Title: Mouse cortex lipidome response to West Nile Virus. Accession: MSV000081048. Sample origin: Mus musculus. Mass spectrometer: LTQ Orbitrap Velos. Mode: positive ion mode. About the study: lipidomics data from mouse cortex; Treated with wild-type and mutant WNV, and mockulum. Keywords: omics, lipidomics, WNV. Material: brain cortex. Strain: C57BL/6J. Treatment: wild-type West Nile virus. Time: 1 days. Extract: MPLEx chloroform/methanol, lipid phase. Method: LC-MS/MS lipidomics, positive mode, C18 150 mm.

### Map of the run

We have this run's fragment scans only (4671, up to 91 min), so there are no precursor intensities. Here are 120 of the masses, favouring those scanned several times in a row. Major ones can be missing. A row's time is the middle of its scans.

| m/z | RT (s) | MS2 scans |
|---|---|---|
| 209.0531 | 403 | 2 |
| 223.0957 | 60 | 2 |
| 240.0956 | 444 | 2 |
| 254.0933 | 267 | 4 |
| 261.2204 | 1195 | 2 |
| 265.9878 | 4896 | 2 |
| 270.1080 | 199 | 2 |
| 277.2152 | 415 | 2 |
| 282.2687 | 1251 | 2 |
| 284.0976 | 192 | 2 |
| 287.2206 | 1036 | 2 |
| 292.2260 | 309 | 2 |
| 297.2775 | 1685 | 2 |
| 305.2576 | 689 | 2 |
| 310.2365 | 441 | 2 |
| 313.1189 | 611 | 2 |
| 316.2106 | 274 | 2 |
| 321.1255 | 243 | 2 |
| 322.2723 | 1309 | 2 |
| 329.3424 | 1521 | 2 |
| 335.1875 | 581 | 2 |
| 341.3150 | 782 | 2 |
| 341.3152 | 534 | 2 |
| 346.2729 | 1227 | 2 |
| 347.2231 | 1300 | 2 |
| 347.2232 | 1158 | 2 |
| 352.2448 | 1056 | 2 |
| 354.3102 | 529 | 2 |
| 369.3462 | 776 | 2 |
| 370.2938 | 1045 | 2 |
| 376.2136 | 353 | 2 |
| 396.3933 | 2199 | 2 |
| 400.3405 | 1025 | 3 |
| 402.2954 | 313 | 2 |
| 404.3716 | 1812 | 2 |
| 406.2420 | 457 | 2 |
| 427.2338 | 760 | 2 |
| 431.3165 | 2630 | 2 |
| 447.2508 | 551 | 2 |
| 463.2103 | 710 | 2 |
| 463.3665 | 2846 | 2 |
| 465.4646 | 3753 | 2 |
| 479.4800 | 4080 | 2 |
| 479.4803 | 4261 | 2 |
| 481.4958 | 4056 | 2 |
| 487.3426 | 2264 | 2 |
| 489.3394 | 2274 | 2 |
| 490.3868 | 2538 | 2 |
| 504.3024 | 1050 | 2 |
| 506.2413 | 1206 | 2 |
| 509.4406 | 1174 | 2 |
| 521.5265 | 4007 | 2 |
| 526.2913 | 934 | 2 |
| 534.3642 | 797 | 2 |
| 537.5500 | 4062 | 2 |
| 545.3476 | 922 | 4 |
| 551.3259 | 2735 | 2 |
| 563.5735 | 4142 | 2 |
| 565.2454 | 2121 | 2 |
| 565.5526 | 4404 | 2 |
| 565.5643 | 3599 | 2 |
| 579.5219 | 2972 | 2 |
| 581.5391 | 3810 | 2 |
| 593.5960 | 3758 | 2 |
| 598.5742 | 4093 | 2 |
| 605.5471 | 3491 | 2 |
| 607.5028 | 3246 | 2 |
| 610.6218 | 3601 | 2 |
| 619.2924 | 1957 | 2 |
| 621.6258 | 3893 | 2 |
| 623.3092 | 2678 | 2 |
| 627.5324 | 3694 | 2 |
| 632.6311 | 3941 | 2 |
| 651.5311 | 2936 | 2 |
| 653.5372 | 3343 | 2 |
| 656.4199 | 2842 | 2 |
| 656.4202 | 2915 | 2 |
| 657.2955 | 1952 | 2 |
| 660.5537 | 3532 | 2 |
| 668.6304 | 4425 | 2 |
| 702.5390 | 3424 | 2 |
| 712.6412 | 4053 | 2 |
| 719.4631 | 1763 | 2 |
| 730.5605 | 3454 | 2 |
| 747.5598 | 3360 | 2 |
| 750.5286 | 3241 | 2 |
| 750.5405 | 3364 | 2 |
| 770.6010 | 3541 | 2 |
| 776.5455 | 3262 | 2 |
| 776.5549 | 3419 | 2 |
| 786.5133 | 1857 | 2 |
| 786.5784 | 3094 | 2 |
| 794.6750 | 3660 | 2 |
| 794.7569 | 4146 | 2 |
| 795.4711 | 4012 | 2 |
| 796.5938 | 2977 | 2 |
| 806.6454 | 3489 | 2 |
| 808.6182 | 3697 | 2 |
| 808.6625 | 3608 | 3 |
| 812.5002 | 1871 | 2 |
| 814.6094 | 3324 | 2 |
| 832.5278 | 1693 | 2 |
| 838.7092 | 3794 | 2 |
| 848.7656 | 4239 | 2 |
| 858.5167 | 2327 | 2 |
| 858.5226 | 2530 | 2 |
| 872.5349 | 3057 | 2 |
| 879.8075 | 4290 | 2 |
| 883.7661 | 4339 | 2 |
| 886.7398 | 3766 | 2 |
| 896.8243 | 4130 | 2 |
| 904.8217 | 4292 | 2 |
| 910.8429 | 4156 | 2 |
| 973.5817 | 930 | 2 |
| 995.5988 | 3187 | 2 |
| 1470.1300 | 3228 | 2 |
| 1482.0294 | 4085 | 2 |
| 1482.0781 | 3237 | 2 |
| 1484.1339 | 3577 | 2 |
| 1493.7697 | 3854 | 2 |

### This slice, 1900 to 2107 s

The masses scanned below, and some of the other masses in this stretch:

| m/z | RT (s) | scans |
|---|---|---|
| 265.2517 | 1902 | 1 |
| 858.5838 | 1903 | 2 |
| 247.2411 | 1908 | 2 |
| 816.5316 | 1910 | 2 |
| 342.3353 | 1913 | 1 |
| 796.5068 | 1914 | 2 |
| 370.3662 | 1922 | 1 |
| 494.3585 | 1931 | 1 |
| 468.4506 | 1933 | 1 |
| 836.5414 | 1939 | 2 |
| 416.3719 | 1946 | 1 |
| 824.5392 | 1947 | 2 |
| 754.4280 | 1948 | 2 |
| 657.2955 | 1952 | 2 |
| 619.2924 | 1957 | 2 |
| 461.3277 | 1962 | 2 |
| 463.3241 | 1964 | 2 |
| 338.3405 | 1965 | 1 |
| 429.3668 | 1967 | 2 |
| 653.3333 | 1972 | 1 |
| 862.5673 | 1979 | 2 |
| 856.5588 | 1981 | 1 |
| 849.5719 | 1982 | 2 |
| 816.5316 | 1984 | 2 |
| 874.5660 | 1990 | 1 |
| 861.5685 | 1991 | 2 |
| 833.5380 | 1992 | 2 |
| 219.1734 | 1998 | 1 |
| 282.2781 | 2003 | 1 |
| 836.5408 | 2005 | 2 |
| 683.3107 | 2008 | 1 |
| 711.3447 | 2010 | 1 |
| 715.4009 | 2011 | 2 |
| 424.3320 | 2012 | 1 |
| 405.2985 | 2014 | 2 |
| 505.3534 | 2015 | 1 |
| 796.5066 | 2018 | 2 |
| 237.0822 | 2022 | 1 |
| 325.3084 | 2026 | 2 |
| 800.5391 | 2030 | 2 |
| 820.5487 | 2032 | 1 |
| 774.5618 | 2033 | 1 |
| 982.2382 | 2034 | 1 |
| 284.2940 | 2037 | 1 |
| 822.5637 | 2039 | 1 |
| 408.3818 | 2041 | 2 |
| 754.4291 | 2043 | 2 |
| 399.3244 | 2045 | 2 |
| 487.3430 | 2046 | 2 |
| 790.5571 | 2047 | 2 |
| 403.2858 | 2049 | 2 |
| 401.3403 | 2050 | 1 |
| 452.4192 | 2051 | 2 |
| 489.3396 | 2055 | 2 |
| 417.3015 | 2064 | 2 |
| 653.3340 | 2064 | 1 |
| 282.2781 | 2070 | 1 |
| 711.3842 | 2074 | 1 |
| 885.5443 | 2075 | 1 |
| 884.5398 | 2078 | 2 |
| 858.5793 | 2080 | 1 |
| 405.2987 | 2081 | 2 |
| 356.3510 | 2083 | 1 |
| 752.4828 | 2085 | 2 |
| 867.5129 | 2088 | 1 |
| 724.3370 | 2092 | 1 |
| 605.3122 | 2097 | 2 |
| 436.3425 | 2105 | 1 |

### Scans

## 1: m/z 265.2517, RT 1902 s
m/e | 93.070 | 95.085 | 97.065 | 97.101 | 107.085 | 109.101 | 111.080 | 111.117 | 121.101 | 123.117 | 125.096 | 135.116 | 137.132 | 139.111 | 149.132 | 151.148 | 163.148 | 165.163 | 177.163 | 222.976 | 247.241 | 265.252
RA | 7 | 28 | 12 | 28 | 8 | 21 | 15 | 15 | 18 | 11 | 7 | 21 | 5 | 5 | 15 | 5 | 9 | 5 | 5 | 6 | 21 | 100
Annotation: Ion formula C18H33O+; adduct and structure open. Class: Fatty Acyls.
Peak formulas, by exact mass: 265.252 precursor; 247.241 C18H31+; 177.163 C13H21+; 165.163 C12H21+; 163.148 C12H19+; 151.148 C11H19+; 149.132 C11H17+; 139.111 C9H15O+; 137.132 C10H17+; 135.116 C10H15+; 125.096 C8H13O+; 123.117 C9H15+; 121.101 C9H13+; 111.117 C8H15+; 111.080 C7H11O+; 109.101 C8H13+; 107.085 C8H11+; 97.101 C7H13+; 97.065 C6H9O+; 95.085 C7H11+; 93.070 C7H9+

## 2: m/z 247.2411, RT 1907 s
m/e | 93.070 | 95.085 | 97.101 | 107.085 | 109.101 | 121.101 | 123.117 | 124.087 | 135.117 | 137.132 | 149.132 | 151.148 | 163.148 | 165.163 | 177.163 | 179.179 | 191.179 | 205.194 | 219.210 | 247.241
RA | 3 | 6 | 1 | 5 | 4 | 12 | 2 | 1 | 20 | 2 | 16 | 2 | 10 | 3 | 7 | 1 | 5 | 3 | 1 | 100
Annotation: Ion formula C18H31+; adduct and structure open.
Peak formulas, by exact mass: 247.241 precursor; 205.194 C15H25+; 191.179 C14H23+; 179.179 C13H23+; 177.163 C13H21+; 165.163 C12H21+; 163.148 C12H19+; 151.148 C11H19+; 149.132 C11H17+; 137.132 C10H17+; 135.117 C10H15+; 123.117 C9H15+; 121.101 C9H13+; 109.101 C8H13+; 107.085 C8H11+; 97.101 C7H13+; 95.085 C7H11+; 93.070 C7H9+

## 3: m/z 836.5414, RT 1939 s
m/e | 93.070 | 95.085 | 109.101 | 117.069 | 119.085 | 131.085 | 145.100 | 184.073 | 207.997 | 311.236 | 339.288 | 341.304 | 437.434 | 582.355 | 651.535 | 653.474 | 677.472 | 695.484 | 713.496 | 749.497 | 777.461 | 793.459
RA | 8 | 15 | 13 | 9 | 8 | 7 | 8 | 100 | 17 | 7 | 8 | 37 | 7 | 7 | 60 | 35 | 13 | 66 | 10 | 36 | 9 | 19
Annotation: Lipid: PS 40:6 (C46H78NO10P, [M+H]+). Only the total of carbons and double bonds is known.
Peak formulas, by exact mass: 677.472 C36H70O9P+; 651.535 C43H71O4+; 582.355 C31H53NO7P+; 437.434 C29H57O2+; 341.304 C21H41O3+; 339.288 C21H39O3+; 311.236 C22H31O+; 145.100 C11H13+; 131.085 C10H11+; 119.085 C9H11+; 117.069 C9H9+; 109.101 C8H13+; 95.085 C7H11+; 93.070 C7H9+

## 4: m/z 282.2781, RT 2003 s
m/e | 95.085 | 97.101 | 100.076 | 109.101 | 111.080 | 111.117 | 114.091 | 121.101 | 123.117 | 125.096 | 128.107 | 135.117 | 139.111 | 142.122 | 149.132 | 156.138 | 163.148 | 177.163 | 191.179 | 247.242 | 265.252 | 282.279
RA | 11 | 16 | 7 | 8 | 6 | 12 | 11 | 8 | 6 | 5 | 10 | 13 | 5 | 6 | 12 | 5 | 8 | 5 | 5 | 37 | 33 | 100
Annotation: A weak lead: FA 18:1 amide, C18H35NO, [M+H]+.
Peak formulas, by exact mass: 282.279 precursor; 265.252 C18H33O+; 247.242 C18H31+; 156.138 C9H18NO+; 149.132 C11H17+; 142.122 C8H16NO+; 139.111 C9H15O+; 135.117 C10H15+; 128.107 C7H14NO+; 125.096 C8H13O+; 123.117 C9H15+; 121.101 C9H13+; 114.091 C6H12NO+; 111.117 C8H15+; 111.080 C7H11O+; 109.101 C8H13+; 100.076 C5H10NO+; 97.101 C7H13+; 95.085 C7H11+

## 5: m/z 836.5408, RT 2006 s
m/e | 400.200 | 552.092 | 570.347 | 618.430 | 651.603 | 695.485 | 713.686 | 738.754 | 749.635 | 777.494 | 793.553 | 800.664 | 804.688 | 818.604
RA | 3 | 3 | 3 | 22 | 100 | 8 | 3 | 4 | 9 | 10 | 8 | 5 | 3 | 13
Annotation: Probably PS 40:6, C46H78NO10P, as [M+H]+. This scan alone may not settle the call.
Peak formulas, by exact mass: 651.603 C45H79O2+; 618.430 C29H65NO10P+

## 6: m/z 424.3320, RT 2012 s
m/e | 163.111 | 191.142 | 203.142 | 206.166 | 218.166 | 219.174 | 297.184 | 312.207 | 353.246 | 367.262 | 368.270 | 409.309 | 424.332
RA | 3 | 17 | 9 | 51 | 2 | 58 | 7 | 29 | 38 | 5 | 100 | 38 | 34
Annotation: Precursor loses C4H8 to 368.270. Candidate ion formulas, none certain: C27H42N3O+ 0.15; C25H47NO2P+ 0.15. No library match.

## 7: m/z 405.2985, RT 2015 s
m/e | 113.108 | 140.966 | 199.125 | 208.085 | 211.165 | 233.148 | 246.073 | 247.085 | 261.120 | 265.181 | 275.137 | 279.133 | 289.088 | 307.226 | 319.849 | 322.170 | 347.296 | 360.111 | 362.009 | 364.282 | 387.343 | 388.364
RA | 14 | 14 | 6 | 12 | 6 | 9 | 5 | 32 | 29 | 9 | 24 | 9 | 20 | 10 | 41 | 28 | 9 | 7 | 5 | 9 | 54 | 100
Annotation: Ion formula probably C25H41O4+. This scan alone may not settle the call. Much of the strong signal is not assigned to this ion.

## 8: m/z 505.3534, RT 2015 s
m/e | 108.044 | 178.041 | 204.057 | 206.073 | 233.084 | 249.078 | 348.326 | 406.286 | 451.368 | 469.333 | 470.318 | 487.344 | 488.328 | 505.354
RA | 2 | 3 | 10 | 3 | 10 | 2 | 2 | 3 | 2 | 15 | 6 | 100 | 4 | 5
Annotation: Ion formula probably C30H50ClN2O2+. This ion alone may not settle the call.
Peak formulas, by exact mass: 505.354 precursor; 487.344 C30H48ClN2O+; 470.318 C30H45ClNO+; 469.333 C30H46ClN2+; 233.084 C13H14ClN2+; 204.057 C12H11ClN+

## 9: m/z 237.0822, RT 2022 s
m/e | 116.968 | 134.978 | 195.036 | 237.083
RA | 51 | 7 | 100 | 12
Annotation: Likely inorganic or metal-containing ion.

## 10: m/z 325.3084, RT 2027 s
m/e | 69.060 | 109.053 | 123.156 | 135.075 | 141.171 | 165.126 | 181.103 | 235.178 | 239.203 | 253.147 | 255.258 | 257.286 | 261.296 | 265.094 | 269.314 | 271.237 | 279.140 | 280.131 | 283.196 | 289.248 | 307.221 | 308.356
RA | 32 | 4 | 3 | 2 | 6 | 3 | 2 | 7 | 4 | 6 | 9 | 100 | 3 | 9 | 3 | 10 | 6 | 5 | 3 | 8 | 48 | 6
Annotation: Ion formula probably C21H41O2+. This scan alone may not settle the call.

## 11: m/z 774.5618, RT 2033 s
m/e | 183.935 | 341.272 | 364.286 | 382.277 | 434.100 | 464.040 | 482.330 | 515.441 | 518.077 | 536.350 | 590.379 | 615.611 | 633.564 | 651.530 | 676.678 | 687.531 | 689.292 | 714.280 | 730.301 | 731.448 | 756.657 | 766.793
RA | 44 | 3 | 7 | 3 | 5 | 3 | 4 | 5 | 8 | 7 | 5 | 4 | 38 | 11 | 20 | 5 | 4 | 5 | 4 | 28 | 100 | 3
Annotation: Ion formula probably C42H81NO9P+. This scan alone may not settle the call. Much of the strong signal is not assigned to this ion.

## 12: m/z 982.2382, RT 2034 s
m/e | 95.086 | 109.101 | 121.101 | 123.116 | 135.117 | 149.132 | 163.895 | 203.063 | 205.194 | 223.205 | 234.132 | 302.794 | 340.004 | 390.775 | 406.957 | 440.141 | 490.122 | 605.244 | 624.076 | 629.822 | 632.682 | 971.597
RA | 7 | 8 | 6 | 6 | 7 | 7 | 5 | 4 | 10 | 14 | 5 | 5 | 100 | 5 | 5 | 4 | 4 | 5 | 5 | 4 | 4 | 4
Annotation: By mass alone: 149.132 C11H17+, 135.117 C10H15+, 123.116 C9H15+, 121.101 C9H13+, 109.101 C8H13+, 95.086 C7H11+. No confident formula. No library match.

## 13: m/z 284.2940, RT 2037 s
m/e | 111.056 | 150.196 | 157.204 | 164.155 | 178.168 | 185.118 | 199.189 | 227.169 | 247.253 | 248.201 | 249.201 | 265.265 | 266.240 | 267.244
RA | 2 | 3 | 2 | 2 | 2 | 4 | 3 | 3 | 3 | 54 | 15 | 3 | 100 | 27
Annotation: Ion formula probably C18H38NO+. Much of the strong signal is not assigned to this ion.

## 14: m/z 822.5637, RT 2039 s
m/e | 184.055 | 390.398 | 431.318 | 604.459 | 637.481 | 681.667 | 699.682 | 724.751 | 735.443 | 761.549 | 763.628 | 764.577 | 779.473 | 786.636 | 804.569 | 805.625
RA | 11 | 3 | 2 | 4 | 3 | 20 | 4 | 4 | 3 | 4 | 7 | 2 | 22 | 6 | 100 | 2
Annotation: Ion formula probably C46H81NO9P+. This scan alone may not settle the call. Much of the strong signal is not assigned to this ion.

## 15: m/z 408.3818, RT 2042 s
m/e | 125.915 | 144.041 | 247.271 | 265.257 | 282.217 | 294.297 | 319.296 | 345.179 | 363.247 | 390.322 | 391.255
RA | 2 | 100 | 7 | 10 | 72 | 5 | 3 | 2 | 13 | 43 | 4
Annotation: Ion formula C26H50NO2+; adduct and structure open. This scan alone may not settle the call. Much of the strong signal is not assigned to this ion.

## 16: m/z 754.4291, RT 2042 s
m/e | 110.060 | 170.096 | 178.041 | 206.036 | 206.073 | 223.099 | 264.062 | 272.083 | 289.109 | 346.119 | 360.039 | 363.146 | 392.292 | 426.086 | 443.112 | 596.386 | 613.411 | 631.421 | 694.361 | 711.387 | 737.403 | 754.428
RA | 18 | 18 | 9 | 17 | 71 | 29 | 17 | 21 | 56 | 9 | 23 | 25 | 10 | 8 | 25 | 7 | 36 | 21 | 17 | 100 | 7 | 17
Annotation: Precursor loses C2H8NO4P to 613.411. By mass alone: 170.096 C12H12N+, 110.060 C6H8NO+. No confident formula. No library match.

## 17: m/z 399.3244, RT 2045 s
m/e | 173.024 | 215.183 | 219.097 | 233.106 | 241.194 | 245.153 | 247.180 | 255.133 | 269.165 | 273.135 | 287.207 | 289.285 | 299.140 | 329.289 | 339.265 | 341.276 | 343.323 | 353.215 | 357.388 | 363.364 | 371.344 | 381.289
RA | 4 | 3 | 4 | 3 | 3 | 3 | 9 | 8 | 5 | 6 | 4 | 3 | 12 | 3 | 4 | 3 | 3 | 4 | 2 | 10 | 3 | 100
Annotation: Ion formula probably C27H43O2+. This scan alone may not settle the call. Much of the strong signal is not assigned to this ion.

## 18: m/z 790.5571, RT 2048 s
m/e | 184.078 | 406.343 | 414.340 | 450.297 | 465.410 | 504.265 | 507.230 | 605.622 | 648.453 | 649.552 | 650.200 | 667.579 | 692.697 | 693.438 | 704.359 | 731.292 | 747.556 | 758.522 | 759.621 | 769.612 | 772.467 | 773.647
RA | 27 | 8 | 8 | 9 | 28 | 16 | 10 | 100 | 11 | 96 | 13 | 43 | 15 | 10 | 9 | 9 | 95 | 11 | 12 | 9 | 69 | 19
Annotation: Ion formula probably C42H81NO10P+. Class: Glycerophospholipids.
Peak formulas, by exact mass: 747.556 C41H80O9P+; 649.552 C37H78O6P+; 605.622 C41H81O2+; 450.297 C22H45NO6P+; 406.343 C22H49NO3P+

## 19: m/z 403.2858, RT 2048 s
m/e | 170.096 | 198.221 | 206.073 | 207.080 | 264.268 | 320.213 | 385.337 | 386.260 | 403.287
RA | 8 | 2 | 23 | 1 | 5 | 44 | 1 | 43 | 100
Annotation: Precursor loses NH3 to 386.260. Candidate ion formulas, none certain: C25H40ClN2+ 0.53. The first would be C25H39ClN2 as [M+H]+. Assuming C25H40ClN2+: assigned product ions: 386.260 C25H37ClN+, 320.213 C20H31ClN+, 264.268 C18H34N+, 206.073 C12H13ClN+, 198.221 C13H28N+, 170.096 C12H12N+. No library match.

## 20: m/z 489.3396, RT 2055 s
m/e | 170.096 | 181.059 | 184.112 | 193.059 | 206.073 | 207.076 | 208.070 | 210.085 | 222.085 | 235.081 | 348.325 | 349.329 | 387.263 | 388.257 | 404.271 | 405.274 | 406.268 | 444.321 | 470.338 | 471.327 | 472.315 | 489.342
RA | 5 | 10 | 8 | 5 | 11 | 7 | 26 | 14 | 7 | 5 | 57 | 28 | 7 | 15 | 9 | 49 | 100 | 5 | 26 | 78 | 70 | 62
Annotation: Precursor loses NH3 to 472.315. By mass alone: 170.096 C12H12N+. No confident formula. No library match.

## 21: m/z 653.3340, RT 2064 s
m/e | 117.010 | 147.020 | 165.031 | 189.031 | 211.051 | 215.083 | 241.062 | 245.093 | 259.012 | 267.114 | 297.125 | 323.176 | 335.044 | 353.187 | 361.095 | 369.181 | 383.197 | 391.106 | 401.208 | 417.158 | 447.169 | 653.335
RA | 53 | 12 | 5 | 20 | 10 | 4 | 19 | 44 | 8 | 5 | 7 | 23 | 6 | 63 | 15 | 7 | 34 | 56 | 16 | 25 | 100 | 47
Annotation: Ion formula probably C34H55O8P2+.
Peak formulas, by exact mass: 653.335 precursor; 447.169 C20H33O7P2+; 417.158 C19H31O6P2+; 391.106 C16H25O7P2+; 383.197 C20H32O5P+; 369.181 C19H30O5P+; 361.095 C15H23O6P2+; 353.187 C19H30O4P+; 335.044 C12H17O7P2+; 323.176 C18H28O3P+; 297.125 C15H22O4P+; 267.114 C14H20O3P+; 259.012 C6H13O7P2+; 245.093 C11H18O4P+; 241.062 C11H14O4P+; 215.083 C10H16O3P+; 211.051 C10H12O3P+; 189.031 C7H10O4P+; 165.031 C5H10O4P+; 147.020 C5H8O3P+

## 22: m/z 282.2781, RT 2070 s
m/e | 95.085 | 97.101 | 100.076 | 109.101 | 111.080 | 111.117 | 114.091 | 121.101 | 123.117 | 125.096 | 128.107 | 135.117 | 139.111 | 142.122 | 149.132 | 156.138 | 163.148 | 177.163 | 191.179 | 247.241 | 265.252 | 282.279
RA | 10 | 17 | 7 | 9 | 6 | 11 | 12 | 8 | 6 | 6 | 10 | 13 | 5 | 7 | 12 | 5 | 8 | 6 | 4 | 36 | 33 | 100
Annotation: A weak lead: FA 18:1 amide, C18H35NO, [M+H]+.
Peak formulas, by exact mass: 282.279 precursor; 265.252 C18H33O+; 247.241 C18H31+; 156.138 C9H18NO+; 149.132 C11H17+; 142.122 C8H16NO+; 139.111 C9H15O+; 135.117 C10H15+; 128.107 C7H14NO+; 125.096 C8H13O+; 123.117 C9H15+; 121.101 C9H13+; 114.091 C6H12NO+; 111.117 C8H15+; 111.080 C7H11O+; 109.101 C8H13+; 100.076 C5H10NO+; 97.101 C7H13+; 95.085 C7H11+

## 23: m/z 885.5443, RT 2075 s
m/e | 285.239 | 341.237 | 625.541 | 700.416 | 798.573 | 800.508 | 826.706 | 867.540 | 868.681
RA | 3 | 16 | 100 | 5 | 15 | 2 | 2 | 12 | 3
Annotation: C47H82O13P+; most likely C47H81O13P as [M+H]+. No structure assigned. Class: Glycerophospholipids. This scan alone may not settle the call.
Peak formulas, by exact mass: 867.540 C47H80O12P+; 625.541 C38H73O6+

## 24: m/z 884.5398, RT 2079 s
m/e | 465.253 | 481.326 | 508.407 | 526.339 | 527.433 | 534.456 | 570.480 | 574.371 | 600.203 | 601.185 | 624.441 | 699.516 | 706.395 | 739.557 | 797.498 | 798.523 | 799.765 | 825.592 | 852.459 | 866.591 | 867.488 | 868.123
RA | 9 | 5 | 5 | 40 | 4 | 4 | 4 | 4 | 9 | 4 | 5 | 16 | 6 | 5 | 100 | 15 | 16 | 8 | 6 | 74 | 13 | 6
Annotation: Ion formula probably C50H79NO10P+. This scan alone may not settle the call.

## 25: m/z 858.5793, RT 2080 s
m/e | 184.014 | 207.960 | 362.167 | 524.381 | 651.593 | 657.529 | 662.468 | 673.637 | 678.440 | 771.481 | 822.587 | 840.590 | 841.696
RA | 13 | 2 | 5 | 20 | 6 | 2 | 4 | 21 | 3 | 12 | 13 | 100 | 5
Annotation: Ion formula probably C46H85NO11P+. This scan alone may not settle the call.

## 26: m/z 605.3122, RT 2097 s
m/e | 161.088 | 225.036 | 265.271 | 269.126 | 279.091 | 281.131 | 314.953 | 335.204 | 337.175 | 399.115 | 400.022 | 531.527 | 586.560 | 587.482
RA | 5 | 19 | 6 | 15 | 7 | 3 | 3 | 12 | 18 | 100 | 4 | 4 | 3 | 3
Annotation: Ion formula probably C33H51O6P2+. This scan alone may not settle the call.

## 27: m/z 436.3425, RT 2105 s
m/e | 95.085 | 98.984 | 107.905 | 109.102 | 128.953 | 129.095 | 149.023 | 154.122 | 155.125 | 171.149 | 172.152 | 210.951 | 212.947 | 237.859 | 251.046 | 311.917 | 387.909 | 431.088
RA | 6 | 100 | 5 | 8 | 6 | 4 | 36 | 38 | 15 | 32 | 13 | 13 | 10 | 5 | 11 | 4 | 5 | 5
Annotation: By mass alone: 109.102 C8H13+, 95.085 C7H11+. No confident formula. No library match.

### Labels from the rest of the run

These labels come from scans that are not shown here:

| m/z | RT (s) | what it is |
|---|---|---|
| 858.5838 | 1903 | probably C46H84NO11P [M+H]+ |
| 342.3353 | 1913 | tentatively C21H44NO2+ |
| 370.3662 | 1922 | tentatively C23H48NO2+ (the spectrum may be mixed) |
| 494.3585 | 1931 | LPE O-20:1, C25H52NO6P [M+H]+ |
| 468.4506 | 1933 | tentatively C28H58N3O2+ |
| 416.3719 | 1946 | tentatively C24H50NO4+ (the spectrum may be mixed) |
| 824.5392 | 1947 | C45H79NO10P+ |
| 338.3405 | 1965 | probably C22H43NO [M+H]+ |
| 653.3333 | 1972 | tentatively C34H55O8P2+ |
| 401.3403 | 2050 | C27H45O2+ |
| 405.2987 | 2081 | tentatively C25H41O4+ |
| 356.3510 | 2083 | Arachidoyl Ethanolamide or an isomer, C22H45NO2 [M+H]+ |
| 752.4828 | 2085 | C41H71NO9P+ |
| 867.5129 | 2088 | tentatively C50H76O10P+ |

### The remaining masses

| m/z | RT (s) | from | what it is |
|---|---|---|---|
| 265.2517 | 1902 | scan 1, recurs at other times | C18H33O+ (perhaps background, or a peak's tail) |
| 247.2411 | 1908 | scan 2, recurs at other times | C18H31+ (perhaps background, or a peak's tail) |
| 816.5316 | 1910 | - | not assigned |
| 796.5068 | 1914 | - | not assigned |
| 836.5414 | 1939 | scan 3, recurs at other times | PS 40:6, C46H78NO10P [M+H]+ (perhaps background, or a peak's tail) |
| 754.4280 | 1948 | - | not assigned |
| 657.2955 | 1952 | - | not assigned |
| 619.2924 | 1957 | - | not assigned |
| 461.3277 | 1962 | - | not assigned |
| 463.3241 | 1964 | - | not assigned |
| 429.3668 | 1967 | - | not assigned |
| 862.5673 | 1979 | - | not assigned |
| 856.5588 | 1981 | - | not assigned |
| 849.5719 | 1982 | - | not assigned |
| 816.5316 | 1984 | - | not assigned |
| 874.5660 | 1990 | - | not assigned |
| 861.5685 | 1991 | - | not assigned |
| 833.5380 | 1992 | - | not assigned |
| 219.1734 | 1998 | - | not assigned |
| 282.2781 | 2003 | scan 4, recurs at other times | tentatively FA 18:1 amide, C18H35NO [M+H]+, usually a lab contaminant (perhaps background, or a peak's tail) |
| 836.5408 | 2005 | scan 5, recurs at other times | likely PS 40:6, C46H78NO10P [M+H]+ (perhaps background, or a peak's tail) |
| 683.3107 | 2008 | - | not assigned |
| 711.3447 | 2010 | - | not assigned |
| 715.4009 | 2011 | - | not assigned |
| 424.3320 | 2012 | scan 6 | not assigned |
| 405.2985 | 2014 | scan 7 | tentatively C25H41O4+ (the spectrum may be mixed) |
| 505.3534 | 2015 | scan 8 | tentatively C30H50ClN2O2+ |
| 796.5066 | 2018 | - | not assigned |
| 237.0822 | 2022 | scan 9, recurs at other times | probably an inorganic or metal-containing ion (perhaps background, or a peak's tail) |
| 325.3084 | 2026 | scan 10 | tentatively C21H41O2+ |
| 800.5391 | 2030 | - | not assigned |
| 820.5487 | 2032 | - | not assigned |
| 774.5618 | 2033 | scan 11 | tentatively C42H81NO9P+ (the spectrum may be mixed) |
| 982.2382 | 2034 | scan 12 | not assigned |
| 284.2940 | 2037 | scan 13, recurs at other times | tentatively C18H38NO+ (the spectrum may be mixed) (perhaps background, or a peak's tail) |
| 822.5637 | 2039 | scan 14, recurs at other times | tentatively C46H81NO9P+ (the spectrum may be mixed) (perhaps background, or a peak's tail) |
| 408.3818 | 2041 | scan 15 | probably C26H50NO2+ (the spectrum may be mixed) |
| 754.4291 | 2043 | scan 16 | not assigned |
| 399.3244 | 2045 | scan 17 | tentatively C27H43O2+ (the spectrum may be mixed) |
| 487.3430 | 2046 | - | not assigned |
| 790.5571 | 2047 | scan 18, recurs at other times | tentatively C42H81NO10P+ (perhaps background, or a peak's tail) |
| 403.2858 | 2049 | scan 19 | not assigned |
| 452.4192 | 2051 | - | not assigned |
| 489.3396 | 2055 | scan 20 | not assigned |
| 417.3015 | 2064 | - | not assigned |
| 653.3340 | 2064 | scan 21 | tentatively C34H55O8P2+ |
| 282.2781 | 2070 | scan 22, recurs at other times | tentatively FA 18:1 amide, C18H35NO [M+H]+, usually a lab contaminant (perhaps background, or a peak's tail) |
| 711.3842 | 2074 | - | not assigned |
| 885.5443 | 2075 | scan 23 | probably C47H81O13P [M+H]+ |
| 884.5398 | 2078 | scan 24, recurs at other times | tentatively C50H79NO10P+ (perhaps background, or a peak's tail) |
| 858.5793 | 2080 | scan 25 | tentatively C46H85NO11P+ |
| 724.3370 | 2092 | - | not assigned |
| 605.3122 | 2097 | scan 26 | tentatively C33H51O6P2+ |
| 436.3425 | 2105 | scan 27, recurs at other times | not assigned (perhaps background, or a peak's tail) |